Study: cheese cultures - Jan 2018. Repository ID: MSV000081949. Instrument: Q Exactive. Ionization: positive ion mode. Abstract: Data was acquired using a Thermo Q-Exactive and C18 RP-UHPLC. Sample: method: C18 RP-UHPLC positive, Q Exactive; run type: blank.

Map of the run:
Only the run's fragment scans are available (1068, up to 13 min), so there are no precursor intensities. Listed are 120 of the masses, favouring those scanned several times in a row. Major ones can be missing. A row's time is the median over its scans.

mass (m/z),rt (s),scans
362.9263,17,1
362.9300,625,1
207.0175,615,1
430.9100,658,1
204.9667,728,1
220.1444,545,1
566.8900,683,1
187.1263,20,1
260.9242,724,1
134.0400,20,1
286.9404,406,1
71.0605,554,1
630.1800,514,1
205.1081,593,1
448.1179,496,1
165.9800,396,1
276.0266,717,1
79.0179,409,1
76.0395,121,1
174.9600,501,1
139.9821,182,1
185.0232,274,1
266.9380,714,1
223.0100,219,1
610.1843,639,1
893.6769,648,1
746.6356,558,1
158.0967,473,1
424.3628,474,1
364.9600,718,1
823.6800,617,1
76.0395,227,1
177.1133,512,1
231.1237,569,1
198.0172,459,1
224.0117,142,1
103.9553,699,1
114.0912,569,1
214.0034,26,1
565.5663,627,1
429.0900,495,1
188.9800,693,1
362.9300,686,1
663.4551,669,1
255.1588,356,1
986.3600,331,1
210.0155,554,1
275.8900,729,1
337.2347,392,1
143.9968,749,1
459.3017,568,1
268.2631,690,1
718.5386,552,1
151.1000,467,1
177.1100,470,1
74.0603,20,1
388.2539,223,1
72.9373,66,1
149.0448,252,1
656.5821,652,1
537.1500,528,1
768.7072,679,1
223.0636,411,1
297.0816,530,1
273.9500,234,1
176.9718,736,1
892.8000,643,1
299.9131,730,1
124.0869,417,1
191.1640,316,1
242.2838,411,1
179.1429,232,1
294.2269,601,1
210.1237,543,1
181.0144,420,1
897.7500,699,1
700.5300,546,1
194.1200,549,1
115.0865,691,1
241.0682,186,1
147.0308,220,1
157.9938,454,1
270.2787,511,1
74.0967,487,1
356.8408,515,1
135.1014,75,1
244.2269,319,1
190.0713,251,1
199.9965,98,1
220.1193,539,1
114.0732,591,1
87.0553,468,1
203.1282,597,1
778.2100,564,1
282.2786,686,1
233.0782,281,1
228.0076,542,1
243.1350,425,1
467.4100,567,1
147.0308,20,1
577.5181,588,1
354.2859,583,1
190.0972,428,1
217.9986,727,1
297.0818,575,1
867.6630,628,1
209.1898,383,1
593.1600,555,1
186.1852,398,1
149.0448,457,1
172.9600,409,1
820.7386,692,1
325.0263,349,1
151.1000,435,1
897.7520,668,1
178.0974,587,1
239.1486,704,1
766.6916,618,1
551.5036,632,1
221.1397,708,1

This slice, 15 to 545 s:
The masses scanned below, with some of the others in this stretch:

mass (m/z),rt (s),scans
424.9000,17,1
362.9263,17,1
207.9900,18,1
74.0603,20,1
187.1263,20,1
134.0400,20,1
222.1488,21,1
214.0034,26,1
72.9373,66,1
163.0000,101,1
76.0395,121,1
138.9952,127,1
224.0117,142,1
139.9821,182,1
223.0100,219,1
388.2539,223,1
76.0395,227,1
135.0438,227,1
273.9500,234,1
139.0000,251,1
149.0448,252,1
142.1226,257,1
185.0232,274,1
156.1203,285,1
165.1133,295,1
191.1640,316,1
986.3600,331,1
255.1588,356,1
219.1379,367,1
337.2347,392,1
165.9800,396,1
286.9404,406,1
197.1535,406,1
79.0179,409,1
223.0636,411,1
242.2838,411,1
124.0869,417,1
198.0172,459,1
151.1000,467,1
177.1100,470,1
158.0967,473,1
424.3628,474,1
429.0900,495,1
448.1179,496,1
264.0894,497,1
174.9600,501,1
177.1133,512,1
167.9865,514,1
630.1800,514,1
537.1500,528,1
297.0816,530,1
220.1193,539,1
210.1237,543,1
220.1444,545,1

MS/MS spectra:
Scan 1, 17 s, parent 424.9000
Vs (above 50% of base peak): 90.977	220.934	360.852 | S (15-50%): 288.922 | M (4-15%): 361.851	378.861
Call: Likely inorganic or metal-containing ion.

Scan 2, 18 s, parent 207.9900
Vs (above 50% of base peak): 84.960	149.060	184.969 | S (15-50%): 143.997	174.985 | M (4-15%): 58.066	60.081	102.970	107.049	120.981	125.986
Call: Likely inorganic or metal-containing ion.

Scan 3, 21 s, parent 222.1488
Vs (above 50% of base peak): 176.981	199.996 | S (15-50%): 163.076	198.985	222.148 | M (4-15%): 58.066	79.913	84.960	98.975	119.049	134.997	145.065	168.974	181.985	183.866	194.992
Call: Ion formula probably C13H20NO2+. A better scan would help confirm this. Some main peaks are unassigned, so the spectrum may be mixed.

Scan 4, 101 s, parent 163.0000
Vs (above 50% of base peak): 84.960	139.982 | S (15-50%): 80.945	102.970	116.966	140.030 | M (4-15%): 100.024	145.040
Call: Likely inorganic or metal-containing ion.

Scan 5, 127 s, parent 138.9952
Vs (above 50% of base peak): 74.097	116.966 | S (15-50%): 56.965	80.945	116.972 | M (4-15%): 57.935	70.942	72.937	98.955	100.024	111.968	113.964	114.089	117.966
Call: Likely inorganic or metal-containing ion.

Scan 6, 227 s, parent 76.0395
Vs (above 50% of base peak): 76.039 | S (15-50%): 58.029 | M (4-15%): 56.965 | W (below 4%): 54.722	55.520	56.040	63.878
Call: Ion C2H6NO2+, likely [M+H]+ of C2H5NO2; structure open.
Peak assignments:
  m/z 58.029 C2H4NO+ (H2O lost)
  m/z 76.039 C2H6NO2+ precursor
Possible structures for C2H5NO2 [M+H]+ (probability):
  Glycine, NCC(=O)O (0.41)
  2-hydroxyacetamide, NC(=O)CO (0.08)
  Methyl carbamate, COC(N)=O (0.07)
  something else (0.44)

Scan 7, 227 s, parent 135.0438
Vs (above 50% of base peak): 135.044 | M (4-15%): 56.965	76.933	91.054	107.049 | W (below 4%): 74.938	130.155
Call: Composition C8H7O2+; not identified further.

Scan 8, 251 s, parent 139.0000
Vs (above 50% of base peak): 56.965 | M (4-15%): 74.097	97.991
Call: Likely inorganic or metal-containing ion.

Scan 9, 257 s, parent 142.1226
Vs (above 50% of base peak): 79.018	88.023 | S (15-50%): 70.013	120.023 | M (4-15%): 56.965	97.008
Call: Ion formula probably C8H16NO+. The call may need more than this one scan. Some main peaks are unassigned, so the spectrum may be mixed.

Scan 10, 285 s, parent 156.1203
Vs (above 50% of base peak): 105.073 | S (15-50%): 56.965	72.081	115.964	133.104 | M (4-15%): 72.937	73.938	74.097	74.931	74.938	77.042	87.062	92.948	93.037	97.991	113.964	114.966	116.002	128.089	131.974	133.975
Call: Unassigned.

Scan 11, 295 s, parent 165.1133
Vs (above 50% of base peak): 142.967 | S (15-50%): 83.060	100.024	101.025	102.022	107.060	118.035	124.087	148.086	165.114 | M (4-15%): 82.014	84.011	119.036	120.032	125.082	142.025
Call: Ion formula probably C8H13N4+. A better scan would help confirm this. Some main peaks are unassigned, so the spectrum may be mixed.

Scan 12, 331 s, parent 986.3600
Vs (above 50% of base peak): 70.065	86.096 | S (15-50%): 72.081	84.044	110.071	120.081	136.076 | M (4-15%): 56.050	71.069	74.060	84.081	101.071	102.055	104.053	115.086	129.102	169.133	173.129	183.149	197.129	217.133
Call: By mass alone: 120.081 C8H10N+, 115.086 C5H11N2O+, 101.071 C4H9N2O+, 86.096 C5H12N+, 84.081 C5H10N+, 84.044 C4H6NO+, 72.081 C4H10N+, 70.065 C4H8N+, 56.050 C3H6N+. Possible markers: 120.081 (phenylalanine immonium), 86.096 (leucine or isoleucine immonium), 84.044 (glutamate or glutamine fragment).

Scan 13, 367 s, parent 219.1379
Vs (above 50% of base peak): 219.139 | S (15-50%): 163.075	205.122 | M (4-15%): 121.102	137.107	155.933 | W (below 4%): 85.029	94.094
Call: Ion formula probably C14H19O2+.
Peak assignments:
  m/z 85.029 C4H5O2+ (C10H14 lost)
  m/z 121.102 C9H13+ (C5H6O2 lost)
  m/z 163.075 C10H11O2+ (C4H8 lost)
  m/z 205.122 C13H17O2+ (CH2 lost)
  m/z 219.139 C14H19O2+ precursor

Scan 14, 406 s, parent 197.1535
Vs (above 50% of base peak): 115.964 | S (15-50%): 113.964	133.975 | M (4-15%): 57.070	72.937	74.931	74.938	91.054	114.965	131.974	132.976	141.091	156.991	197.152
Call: Ion formula probably C12H21O2+. Some main peaks are unassigned, so the spectrum may be mixed.

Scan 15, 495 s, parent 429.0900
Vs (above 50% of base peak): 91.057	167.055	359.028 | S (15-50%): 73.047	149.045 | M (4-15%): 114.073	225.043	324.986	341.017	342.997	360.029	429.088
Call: Likely siloxane background ion.

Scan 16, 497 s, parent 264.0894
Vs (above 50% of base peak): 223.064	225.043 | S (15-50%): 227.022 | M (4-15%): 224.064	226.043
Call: Likely siloxane background ion.

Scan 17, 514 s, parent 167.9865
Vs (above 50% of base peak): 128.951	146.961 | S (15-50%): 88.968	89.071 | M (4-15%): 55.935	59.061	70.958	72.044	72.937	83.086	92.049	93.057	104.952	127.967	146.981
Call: Likely inorganic or metal-containing ion.

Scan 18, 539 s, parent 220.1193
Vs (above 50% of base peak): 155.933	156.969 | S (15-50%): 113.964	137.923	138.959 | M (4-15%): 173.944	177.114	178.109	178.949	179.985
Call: Ion formula probably C10H14N5O+. The call may need more than this one scan. Some main peaks are unassigned, so the spectrum may be mixed.

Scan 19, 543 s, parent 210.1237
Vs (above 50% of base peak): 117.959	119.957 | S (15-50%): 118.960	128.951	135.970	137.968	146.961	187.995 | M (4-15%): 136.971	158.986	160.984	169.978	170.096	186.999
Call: Ion formula probably C10H16N3O2+. The call may need more than this one scan. Some main peaks are unassigned, so the spectrum may be mixed.

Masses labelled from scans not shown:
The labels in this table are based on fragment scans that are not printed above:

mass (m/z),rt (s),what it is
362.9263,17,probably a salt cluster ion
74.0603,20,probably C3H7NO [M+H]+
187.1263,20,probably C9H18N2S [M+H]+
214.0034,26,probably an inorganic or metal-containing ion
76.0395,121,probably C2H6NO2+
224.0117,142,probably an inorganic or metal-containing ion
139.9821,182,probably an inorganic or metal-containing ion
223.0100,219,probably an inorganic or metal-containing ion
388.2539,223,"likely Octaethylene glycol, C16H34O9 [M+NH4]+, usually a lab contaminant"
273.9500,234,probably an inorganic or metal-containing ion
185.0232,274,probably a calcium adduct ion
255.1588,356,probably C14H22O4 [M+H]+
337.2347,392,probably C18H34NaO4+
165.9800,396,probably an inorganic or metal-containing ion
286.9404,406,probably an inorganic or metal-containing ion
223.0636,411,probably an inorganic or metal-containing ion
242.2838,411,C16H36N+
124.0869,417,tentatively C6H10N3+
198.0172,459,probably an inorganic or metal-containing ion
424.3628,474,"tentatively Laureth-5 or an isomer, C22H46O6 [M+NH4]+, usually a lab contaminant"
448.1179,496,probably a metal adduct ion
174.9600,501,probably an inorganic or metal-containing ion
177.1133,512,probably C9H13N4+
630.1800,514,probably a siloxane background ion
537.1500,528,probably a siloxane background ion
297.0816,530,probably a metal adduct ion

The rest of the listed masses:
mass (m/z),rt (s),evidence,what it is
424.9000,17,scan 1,probably an inorganic or metal-containing ion
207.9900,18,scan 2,probably an inorganic or metal-containing ion
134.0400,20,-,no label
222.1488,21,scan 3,tentatively C13H20NO2+ (the spectrum may be mixed)
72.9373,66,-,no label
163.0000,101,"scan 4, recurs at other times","probably an inorganic or metal-containing ion (perhaps background, or a peak's tail)"
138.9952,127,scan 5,probably an inorganic or metal-containing ion
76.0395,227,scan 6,probably C2H5NO2 [M+H]+
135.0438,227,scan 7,probably C8H7O2+
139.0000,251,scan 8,probably an inorganic or metal-containing ion
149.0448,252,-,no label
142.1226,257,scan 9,tentatively C8H16NO+ (the spectrum may be mixed)
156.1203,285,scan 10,no label
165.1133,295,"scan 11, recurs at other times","tentatively C8H13N4+ (the spectrum may be mixed) (perhaps background, or a peak's tail)"
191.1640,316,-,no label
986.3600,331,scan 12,no label
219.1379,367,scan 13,tentatively C14H19O2+
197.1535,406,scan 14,tentatively C12H21O2+ (the spectrum may be mixed)
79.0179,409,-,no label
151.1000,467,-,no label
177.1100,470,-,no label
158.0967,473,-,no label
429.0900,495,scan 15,probably a siloxane background ion
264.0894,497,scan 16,probably a siloxane background ion
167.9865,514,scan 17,probably an inorganic or metal-containing ion
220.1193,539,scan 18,tentatively C10H14N5O+ (the spectrum may be mixed)
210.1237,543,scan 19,tentatively C10H16N3O2+ (the spectrum may be mixed)
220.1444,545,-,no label